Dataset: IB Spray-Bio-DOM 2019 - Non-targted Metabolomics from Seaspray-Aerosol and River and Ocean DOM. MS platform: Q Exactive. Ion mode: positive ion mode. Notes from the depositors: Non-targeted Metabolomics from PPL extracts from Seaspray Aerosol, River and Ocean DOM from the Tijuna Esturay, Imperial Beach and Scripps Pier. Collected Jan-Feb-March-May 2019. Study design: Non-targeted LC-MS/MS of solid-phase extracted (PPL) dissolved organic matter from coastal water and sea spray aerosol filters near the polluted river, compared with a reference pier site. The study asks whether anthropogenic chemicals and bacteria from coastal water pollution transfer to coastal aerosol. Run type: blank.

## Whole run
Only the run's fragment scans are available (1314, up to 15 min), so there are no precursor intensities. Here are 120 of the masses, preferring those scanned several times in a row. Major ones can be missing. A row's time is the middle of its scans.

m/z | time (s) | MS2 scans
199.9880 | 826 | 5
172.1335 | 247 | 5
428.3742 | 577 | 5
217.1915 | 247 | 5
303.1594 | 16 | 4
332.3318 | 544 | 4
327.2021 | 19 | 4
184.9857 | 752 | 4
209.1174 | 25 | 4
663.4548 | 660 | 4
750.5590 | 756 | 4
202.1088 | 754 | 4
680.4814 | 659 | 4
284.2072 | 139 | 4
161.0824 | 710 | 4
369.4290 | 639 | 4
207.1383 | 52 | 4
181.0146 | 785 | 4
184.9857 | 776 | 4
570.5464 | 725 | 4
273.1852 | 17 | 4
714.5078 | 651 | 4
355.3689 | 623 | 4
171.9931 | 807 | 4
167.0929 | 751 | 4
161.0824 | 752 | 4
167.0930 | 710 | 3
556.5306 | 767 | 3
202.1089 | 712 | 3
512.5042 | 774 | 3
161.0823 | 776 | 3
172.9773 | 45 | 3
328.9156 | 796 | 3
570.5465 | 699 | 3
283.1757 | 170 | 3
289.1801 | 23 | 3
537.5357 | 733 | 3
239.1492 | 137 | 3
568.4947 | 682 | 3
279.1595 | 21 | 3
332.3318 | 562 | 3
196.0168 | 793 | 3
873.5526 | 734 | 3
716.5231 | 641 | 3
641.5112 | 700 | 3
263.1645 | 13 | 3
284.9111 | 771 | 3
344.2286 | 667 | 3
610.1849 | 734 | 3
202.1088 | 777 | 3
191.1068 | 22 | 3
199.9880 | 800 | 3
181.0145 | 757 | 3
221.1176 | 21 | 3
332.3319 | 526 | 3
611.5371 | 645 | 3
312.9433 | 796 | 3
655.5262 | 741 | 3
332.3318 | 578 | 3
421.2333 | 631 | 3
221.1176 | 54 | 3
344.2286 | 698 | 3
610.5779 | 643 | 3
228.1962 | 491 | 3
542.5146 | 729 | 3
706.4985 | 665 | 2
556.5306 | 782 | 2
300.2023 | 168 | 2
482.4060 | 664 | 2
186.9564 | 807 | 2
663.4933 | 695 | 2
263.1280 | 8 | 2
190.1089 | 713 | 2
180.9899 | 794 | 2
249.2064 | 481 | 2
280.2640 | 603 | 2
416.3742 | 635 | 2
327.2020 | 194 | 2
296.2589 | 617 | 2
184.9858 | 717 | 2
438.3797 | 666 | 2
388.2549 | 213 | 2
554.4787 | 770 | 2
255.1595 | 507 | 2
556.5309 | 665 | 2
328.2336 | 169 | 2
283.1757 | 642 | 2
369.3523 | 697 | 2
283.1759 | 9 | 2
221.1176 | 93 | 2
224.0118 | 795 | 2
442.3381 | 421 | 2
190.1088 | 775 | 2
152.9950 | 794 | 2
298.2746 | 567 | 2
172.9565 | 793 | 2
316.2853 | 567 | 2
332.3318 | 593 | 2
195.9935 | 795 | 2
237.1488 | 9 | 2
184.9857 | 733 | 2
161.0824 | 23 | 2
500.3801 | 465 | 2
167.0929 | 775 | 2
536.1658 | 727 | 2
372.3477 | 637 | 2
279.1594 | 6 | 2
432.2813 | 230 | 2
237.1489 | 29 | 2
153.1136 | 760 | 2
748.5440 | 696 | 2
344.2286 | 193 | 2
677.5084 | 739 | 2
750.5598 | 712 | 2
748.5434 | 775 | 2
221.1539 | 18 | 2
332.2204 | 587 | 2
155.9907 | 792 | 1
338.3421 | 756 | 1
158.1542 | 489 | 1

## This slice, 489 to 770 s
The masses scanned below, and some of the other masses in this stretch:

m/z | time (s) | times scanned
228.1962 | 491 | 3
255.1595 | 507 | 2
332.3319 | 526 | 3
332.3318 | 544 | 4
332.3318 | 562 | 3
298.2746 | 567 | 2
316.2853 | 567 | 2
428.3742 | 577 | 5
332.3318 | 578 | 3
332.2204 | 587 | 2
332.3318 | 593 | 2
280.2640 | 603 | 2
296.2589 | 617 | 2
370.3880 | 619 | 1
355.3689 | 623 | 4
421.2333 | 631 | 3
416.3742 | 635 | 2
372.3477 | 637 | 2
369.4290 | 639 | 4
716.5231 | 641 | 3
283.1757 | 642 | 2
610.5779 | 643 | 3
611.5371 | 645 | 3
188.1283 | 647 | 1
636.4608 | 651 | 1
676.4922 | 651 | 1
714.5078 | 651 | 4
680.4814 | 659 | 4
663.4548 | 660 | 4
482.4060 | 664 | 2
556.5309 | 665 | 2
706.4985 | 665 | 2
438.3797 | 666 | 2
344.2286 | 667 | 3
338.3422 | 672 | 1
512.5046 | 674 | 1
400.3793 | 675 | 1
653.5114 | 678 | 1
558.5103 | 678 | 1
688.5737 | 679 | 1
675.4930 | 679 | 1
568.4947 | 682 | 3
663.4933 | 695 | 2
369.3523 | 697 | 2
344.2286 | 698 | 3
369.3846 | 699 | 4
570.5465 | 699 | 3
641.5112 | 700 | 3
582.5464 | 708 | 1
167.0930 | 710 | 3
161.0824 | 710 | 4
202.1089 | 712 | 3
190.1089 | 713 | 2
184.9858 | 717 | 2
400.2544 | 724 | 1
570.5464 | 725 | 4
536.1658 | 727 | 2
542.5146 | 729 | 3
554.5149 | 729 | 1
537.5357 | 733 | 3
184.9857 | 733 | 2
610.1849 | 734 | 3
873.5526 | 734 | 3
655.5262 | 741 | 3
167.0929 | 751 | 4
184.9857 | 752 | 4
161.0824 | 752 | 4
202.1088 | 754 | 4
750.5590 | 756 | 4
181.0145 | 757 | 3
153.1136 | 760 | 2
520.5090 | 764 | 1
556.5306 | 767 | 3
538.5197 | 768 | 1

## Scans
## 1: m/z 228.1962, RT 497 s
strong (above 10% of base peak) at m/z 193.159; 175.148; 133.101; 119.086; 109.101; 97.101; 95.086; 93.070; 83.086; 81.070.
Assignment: The ion is C13H26NO2+. Estimated probability 1.00. Class: Fatty Acyls.
Peaks:
  193.159 C13H21O+ (loss of H2O + NH3)
  175.148 C13H19+ (loss of 2 H2O + NH3)
  133.101 C10H13+
  119.086 C9H11+
  109.101 C8H13+
  97.101 C7H13+
  95.086 C7H11+
  93.070 C7H9+
  83.086 C6H11+
  81.070 C6H9+

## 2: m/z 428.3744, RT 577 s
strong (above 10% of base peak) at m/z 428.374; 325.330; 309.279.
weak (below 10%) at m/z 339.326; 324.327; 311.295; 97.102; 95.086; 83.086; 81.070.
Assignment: The ion is C25H50NO4+. Estimated probability 0.96.
Peaks:
  428.374 C25H50NO4+ precursor
  311.295 C20H39O2+
  309.279 C20H37O2+
  83.086 C6H11+

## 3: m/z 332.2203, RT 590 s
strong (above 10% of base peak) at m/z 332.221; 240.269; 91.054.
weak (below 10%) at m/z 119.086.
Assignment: The ion is C18H31NNaO3+. Another ion of the same compound would help confirm this. Estimated probability 0.98.
Peaks:
  332.221 C18H31NNaO3+ precursor
  119.086 C9H11+
  91.054 C7H7+

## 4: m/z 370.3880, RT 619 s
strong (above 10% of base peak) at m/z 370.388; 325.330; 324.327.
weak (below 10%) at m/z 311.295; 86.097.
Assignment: The ion is C23H49N2O+. What was isolated is the M+1 isotope of that ion.

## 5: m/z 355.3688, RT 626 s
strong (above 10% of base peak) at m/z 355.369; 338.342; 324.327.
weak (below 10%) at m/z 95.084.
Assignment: C22H47N2O+; most likely C22H46N2O as [M+H]+. No structure assigned. Estimated probability 1.00.
Ranked candidates for C22H46N2O [M+H]+:
  N-[3-(methylamino)propyl]octadecanamide, CCCCCCCCCCCCCCCCCC(=O)NCCCNC, p=0.16
  other, p=0.84
Peaks:
  355.369 C22H47N2O+ precursor
  338.342 C22H44NO+ (loss of NH3)
  324.327 C21H42NO+ (loss of CH5N)

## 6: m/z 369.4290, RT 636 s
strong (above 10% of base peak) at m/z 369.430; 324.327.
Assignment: Best ion formula, uncertain: C25H54N+. What was isolated is the M+1 isotope of that ion.

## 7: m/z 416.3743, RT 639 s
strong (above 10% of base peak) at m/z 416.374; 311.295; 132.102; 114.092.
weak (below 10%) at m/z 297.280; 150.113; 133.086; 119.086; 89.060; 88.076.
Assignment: Tentatively CCCCCCCCCCCCCCCCCC(=O)OCCN(CCO)CCO or a related isomer (C24H49NO4, [M+H]+). Estimated probability 0.63. Class: Fatty Acyls.
Peaks:
  416.374 C24H50NO4+ precursor
  311.295 C20H39O2+
  150.113 C6H16NO3+
  132.102 C6H14NO2+
  114.092 C6H12NO+
  88.076 C4H10NO+

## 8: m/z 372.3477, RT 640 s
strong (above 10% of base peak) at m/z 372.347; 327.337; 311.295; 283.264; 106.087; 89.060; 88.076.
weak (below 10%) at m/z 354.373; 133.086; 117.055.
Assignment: C22H46NO3+; most likely C22H45NO3 as [M+H]+. No structure assigned. Estimated probability 0.95. Class: Fatty Acyls.
Ranked candidates for C22H45NO3 [M+H]+:
  N,N-bis(2-hydroxyethyl)octadecanamide, CCCCCCCCCCCCCCCCCC(=O)N(CCO)CCO, p=0.28
  2-(2-hydroxyethylamino)ethyl octadecanoate, CCCCCCCCCCCCCCCCCC(=O)OCCNCCO, p=0.24
  other, p=0.48
Peaks:
  372.347 C22H46NO3+ precursor
  311.295 C20H39O2+ (loss of C2H7NO)
  283.264 C18H35O2+ (loss of C4H11NO)
  117.055 C5H9O3+
  106.087 C4H12NO2+
  88.076 C4H10NO+

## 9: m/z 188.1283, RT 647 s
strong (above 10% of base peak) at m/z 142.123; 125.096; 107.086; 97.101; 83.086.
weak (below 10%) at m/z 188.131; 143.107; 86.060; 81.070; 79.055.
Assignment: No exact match. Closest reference: Azelaic acid, O=C(O)CCCCCCCC(=O)O ([M+H]+ 189.1121), shifted by -0.9840 (+HN -O). 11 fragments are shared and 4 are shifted. Formula C9H17NO3, [M+H]+. Most simply O replaced by NH (such as acid to amide), position undetermined. The link is tentative.
Peaks:
  143.107 C8H15O2+ (loss of CH3NO)
  142.123 C8H16NO+ (loss of CH2O2)
  125.096 C8H13O+ (loss of CH5NO2)
  107.086 C8H11+
  97.101 C7H13+ (loss of C2H5NO3)
  86.060 C4H8NO+
  83.086 C6H11+
  81.070 C6H9+
  79.055 C6H7+

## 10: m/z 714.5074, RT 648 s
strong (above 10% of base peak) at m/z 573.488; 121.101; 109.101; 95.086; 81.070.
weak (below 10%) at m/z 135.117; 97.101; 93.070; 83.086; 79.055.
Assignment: Level 3: PE 34:3 | C39H72NO8P | [M+H]+. Only the total of carbons and double bonds is known.
Peaks:
  573.488 C37H65O4+
  135.117 C10H15+
  121.101 C9H13+
  109.101 C8H13+
  97.101 C7H13+
  95.086 C7H11+
  93.070 C7H9+
  83.086 C6H11+
  81.070 C6H9+
  79.055 C6H7+

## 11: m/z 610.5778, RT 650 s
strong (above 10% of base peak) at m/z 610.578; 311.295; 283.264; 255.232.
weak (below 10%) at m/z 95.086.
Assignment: The ion is C38H76NO4+. Estimated probability 1.00.
Peaks:
  610.578 C38H76NO4+ precursor
  311.295 C20H39O2+
  283.264 C18H35O2+
  255.232 C16H31O2+

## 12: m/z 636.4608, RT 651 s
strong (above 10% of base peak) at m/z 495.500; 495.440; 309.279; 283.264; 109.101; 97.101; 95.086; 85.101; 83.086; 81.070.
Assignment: Lipid: PE 28:0 (C33H66NO8P, [M+H]+).
Peaks:
  309.279 C20H37O2+
  283.264 C18H35O2+
  109.101 C8H13+
  97.101 C7H13+
  95.086 C7H11+
  85.101 C6H13+
  83.086 C6H11+
  81.070 C6H9+

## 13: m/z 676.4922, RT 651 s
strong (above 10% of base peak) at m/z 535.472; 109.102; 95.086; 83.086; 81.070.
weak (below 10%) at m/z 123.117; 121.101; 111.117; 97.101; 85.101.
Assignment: Lipid: PE 31:1 (C36H70NO8P, [M+H]+).
Peaks:
  535.472 C34H63O4+
  123.117 C9H15+
  121.101 C9H13+
  111.117 C8H15+
  109.102 C8H13+
  97.101 C7H13+
  95.086 C7H11+
  85.101 C6H13+
  83.086 C6H11+
  81.070 C6H9+

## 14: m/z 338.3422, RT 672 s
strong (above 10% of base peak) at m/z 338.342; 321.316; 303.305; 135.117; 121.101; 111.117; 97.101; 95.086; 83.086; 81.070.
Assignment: C22H44NO+; most likely C22H43NO as [M+H]+. No structure assigned. Estimated probability 0.96. Class: Fatty Acyls.
Peaks:
  338.342 C22H44NO+ precursor
  321.316 C22H41O+ (loss of NH3)
  303.305 C22H39+ (loss of H2O + NH3)
  135.117 C10H15+
  121.101 C9H13+
  111.117 C8H15+
  97.101 C7H13+
  95.086 C7H11+
  83.086 C6H11+
  81.070 C6H9+

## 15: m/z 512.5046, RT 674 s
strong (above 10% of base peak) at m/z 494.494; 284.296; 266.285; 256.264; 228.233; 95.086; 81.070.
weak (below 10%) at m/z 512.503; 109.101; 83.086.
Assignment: C32H65NO3, seen as [M+H]+: Cer 32:0;O2. Belongs to ceramide.
Peaks:
  512.503 C32H66NO3+ precursor
  494.494 C32H64NO2+ (loss of H2O)
  284.296 C18H38NO+
  266.285 C18H36N+
  256.264 C16H34NO+
  228.233 C14H30NO+
  109.101 C8H13+
  95.086 C7H11+

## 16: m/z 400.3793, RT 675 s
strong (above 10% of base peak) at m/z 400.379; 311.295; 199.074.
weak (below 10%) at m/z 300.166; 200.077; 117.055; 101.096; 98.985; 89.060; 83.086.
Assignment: Tentatively 2-hydroxyethyl-dimethyl-(2-octadecanoyloxyethyl)azanium, CCCCCCCCCCCCCCCCCC(=O)OCC[N+](C)(C)CCO or a related isomer (C24H50NO3, [M]+). Estimated probability 0.53.
Peaks:
  400.379 C24H50NO3+ precursor
  311.295 C20H39O2+ (loss of C4H11NO)
  117.055 C5H9O3+
  83.086 C6H11+

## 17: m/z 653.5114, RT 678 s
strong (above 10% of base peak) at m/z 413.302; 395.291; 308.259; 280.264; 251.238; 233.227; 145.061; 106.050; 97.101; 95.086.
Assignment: Tentatively CCCCCC=CCCCCCCCC(=O)OC(CCCCCCCC)CCCCCCCC(=O)NCC(=O)NC(CO)C(=O)O or a related isomer (C37H68N2O7, [M+H]+). Estimated probability 0.53. Class: Carboxylic acids and derivatives.
Peaks:
  413.302 C22H41N2O5+
  395.291 C22H39N2O4+
  308.259 C19H34NO2+
  280.264 C18H34NO+
  251.238 C17H31O+
  233.227 C17H29+
  145.061 C5H9N2O3+
  106.050 C3H8NO3+
  97.101 C7H13+
  95.086 C7H11+

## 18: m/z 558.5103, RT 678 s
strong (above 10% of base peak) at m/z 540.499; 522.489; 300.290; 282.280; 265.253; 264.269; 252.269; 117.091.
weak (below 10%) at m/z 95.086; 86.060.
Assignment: Probably Cer 33:0;O4, C33H67NO5, as [M+H]+. Estimated probability 0.89.
Peaks:
  540.499 C33H66NO4+ (loss of H2O)
  522.489 C33H64NO3+ (loss of 2 H2O)
  300.290 C18H38NO2+
  282.280 C18H36NO+
  265.253 C18H33O+
  264.269 C18H34N+
  252.269 C17H34N+
  117.091 C6H13O2+
  95.086 C7H11+
  86.060 C4H8NO+

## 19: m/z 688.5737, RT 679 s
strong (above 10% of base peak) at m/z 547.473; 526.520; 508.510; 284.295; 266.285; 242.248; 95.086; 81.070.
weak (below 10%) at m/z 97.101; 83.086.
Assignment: The ion is C39H78NO8+. Estimated probability 0.99. Class: Sphingolipids.
Peaks:
  526.520 C33H68NO3+
  508.510 C33H66NO2+
  284.295 C18H38NO+
  266.285 C18H36N+
  242.248 C15H32NO+
  97.101 C7H13+
  95.086 C7H11+
  83.086 C6H11+
  81.070 C6H9+

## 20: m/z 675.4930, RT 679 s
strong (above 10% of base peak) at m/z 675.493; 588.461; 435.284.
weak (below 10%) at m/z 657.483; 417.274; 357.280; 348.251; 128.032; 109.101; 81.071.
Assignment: Elutes with scan 17, and the two masses fit one molecule, C37H68N2O7, as [M+H]+ there and [M+Na]+ here. The ion is then C37H68N2NaO7+.
Ranked candidates for C37H68N2O7 [M+Na]+:
  CC(C)CCCCCCCC=CCCC(=O)OC(CCCCCCCCCCCC(C)C)CC(=O)NCC(=O)NC(CO)C(=O)O, p=0.48
  CCCCCC=CCCCCCCCC(=O)OC(CCCCCCCC)CCCCCCCC(=O)NCC(=O)NC(CO)C(=O)O, p=0.12
  other, p=0.40
Peaks:
  675.493 C37H68N2NaO7+ precursor
  657.483 C37H66N2NaO6+ (loss of H2O)
  588.461 C34H63NNaO5+ (loss of C3H5NO2)
  435.284 C22H40N2NaO5+
  417.274 C22H38N2NaO4+
  357.280 C24H37O2+
  348.251 C19H35NNaO3+
  128.032 C3H7NNaO3+
  109.101 C8H13+
  81.071 C6H9+

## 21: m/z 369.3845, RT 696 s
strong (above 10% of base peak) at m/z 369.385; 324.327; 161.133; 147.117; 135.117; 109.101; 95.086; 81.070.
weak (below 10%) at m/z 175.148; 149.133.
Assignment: C23H49N2O+; most likely C23H48N2O as [M+H]+. No structure assigned. Estimated probability 0.94.
Ranked candidates for C23H48N2O [M+H]+:
  Stearamidopropyl dimethylamine, CCCCCCCCCCCCCCCCCC(=O)NCCCN(C)C, p=0.24
  N-[3-(dimethylamino)propyl]-16-methylheptadecanamide, CC(C)CCCCCCCCCCCCCCC(=O)NCCCN(C)C, p=0.06
  other, p=0.70
Peaks:
  369.385 C23H49N2O+ precursor
  324.327 C21H42NO+ (loss of C2H7N)
  175.148 C13H19+
  161.133 C12H17+
  149.133 C11H17+
  147.117 C11H15+
  135.117 C10H15+
  109.101 C8H13+
  95.086 C7H11+
  81.070 C6H9+

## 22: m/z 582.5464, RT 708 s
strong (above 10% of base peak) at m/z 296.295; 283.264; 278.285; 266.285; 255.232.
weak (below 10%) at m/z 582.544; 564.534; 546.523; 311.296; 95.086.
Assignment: C36H72NO4+; most likely C36H71NO4 as [M+H]+. No structure assigned. Estimated probability 0.93.
Peaks:
  582.544 C36H72NO4+ precursor
  311.296 C20H39O2+
  296.295 C19H38NO+
  283.264 C18H35O2+
  278.285 C19H36N+
  266.285 C18H36N+
  255.232 C16H31O2+
  95.086 C7H11+

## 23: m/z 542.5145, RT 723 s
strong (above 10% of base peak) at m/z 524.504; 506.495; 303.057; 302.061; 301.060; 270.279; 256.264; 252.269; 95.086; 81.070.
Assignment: C33H68NO4+; most likely C33H67NO4 as [M+H]+. No structure assigned. Estimated probability 0.95. Class: Sphingolipids.
Peaks:
  524.504 C33H66NO3+ (loss of H2O)
  506.495 C33H64NO2+ (loss of 2 H2O)
  270.279 C17H36NO+
  256.264 C16H34NO+
  252.269 C17H34N+
  95.086 C7H11+
  81.070 C6H9+

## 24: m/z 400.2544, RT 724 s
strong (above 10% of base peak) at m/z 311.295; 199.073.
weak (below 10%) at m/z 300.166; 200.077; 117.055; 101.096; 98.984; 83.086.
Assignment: The ion is C18H40O7P+. What was isolated is the M+1 isotope of that ion.

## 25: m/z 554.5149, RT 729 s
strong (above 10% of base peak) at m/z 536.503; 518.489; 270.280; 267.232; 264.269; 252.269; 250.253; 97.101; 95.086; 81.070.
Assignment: The ion is C34H68NO4+. Estimated probability 1.00. Class: Sphingolipids.
Peaks:
  270.280 C17H36NO+
  267.232 C17H31O2+
  264.269 C18H34N+
  252.269 C17H34N+
  250.253 C17H32N+
  97.101 C7H13+
  95.086 C7H11+
  81.070 C6H9+

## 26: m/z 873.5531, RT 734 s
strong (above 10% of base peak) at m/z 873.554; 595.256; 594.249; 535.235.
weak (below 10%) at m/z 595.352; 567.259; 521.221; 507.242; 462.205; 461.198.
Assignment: C54H73N4O6+; most likely C54H72N4O6 as [M+H]+. No structure assigned. Estimated probability 0.83. Class: Tetrapyrroles and derivatives.
Peaks:
  873.554 C54H73N4O6+ precursor
  595.352 C38H47N2O4+
  595.256 C34H35N4O6+
  594.249 C34H34N4O6+•
  535.235 C32H31N4O4+

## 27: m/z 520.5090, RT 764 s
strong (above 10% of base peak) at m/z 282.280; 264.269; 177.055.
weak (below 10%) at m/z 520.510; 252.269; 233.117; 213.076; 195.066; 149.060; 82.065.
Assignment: Best ion formula, uncertain: C34H66NO2+. This spectrum alone may not be enough to confirm it. Estimated probability 0.73.
Peaks:
  520.510 C34H66NO2+ precursor
  282.280 C18H36NO+
  264.269 C18H34N+
  252.269 C17H34N+
  82.065 C5H8N+

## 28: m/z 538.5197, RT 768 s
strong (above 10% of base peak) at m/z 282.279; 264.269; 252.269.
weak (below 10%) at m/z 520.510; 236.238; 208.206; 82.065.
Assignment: Level 3: Cer 18:1;O2/16:0 | C34H67NO3 | [M+H]+. Double-bond positions are not determined.
Peaks:
  520.510 C34H66NO2+ (loss of H2O)
  282.279 C18H36NO+
  264.269 C18H34N+
  252.269 C17H34N+
  82.065 C5H8N+

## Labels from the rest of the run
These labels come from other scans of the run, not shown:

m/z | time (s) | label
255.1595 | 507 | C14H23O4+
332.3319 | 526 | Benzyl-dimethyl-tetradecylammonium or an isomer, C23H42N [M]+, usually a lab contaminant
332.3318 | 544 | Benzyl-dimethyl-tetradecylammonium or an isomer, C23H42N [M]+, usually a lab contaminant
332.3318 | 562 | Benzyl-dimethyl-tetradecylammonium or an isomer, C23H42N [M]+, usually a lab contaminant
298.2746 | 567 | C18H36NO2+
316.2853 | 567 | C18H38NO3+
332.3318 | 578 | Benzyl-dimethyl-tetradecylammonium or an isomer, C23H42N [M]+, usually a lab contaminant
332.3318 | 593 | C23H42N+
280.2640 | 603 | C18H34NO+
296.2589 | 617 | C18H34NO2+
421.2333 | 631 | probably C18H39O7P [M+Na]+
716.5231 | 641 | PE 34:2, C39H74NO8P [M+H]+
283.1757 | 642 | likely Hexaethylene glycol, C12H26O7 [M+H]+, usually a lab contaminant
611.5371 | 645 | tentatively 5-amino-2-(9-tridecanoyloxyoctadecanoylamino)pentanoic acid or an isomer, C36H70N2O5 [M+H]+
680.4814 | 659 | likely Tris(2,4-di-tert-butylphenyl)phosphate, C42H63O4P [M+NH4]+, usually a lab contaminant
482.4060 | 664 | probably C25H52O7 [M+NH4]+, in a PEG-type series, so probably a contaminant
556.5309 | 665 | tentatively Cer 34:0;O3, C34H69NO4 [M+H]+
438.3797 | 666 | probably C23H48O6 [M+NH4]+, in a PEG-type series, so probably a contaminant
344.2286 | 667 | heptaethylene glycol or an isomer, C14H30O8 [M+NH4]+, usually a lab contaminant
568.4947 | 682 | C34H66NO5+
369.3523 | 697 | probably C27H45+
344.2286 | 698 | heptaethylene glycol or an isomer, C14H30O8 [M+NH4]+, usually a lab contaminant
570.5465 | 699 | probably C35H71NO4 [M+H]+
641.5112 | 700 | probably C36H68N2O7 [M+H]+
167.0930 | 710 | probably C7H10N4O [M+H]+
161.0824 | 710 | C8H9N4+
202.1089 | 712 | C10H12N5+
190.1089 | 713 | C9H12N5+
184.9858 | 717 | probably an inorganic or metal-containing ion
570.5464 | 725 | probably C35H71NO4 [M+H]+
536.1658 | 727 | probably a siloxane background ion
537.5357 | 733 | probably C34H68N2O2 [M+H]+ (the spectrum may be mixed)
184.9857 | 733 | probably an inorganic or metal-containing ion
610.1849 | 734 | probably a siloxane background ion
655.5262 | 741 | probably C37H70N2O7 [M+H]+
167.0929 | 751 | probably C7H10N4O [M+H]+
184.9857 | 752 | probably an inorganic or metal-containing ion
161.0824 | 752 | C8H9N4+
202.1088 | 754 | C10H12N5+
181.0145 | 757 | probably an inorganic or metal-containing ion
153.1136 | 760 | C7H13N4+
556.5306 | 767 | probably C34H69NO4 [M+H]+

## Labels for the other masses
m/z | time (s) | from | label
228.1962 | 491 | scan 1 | C13H26NO2+
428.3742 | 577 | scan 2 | C25H50NO4+
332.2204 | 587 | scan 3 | probably C18H31NNaO3+
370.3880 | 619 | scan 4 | perhaps an isotope peak of C23H49N2O+
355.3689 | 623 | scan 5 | probably C22H46N2O [M+H]+
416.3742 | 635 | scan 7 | tentatively CCCCCCCCCCCCCCCCCC(=O)OCCN(CCO)CCO or an isomer, C24H49NO4 [M+H]+, usually a lab contaminant
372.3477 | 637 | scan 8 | probably C22H45NO3 [M+H]+
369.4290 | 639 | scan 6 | perhaps an isotope peak of C25H54N+
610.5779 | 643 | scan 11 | C38H76NO4+
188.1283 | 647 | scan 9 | probably C9H17NO3 [M+H]+
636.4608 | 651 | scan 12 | PE 28:0, C33H66NO8P [M+H]+
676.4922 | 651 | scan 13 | PE 31:1, C36H70NO8P [M+H]+
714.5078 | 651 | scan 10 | PE 34:3, C39H72NO8P [M+H]+
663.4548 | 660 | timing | probably [M+H]+ of the molecule that gives 680.4814 (likely Tris(2,4-di-tert-butylphenyl)phosphate), usually a lab contaminant
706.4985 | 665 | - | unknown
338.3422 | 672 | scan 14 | probably C22H43NO [M+H]+
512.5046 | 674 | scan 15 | putatively Cer 32:0;O2, C32H65NO3 [M+H]+
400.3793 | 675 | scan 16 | tentatively 2-hydroxyethyl-dimethyl-(2-octadecanoyloxyethyl)azanium or an isomer, C24H50NO3 [M]+, usually a lab contaminant
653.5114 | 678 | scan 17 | tentatively CCCCCC=CCCCCCCCC(=O)OC(CCCCCCCC)CCCCCCCC(=O)NCC(=O)NC(CO)C(=O)O or an isomer, C37H68N2O7 [M+H]+
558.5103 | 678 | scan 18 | likely Cer 33:0;O4, C33H67NO5 [M+H]+
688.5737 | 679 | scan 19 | C39H78NO8+
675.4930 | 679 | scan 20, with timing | probably [M+Na]+ of the molecule that gives 653.5114 (C37H68N2O7)
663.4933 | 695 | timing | probably [M+Na]+ of the molecule that gives 641.5112 (C36H68N2O7)
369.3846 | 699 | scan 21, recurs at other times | probably C23H48N2O [M+H]+ (perhaps background, or a peak's tail)
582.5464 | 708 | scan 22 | probably C36H71NO4 [M+H]+
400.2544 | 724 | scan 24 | perhaps an isotope peak of C18H40O7P+
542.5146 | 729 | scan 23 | probably C33H67NO4 [M+H]+
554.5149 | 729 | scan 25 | C34H68NO4+
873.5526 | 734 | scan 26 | probably C54H72N4O6 [M+H]+
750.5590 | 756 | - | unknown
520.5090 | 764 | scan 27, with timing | probably [M+H-H2O]+ of the molecule that gives 538.5197 (Cer 18:1;O2/16:0)
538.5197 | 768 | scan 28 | Cer 18:1;O2/16:0, C34H67NO3 [M+H]+

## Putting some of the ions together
- At 659 s, 2 masses probably come from one molecule, likely Tris(2,4-di-tert-butylphenyl)phosphate (C42H63O4P), usually a lab contaminant: 680.4814 [M+NH4]+ and 663.4548 [M+H]+.
- At 678 s, 2 masses probably come from one molecule, tentatively CCCCCC=CCCCCCCCC(=O)OC(CCCCCCCC)CCCCCCCC(=O)NCC(=O)NC(CO)C(=O)O or an isomer (C37H68N2O7): 653.5114 [M+H]+ and 675.4930 [M+Na]+.
- At 700 s, 2 masses probably come from one molecule, C36H68N2O7: 641.5112 [M+H]+ and 663.4933 [M+Na]+.
- At 768 s, 2 masses probably come from one molecule, Cer 18:1;O2/16:0 (C34H67NO3): 538.5197 [M+H]+ and 520.5090 [M+H-H2O]+.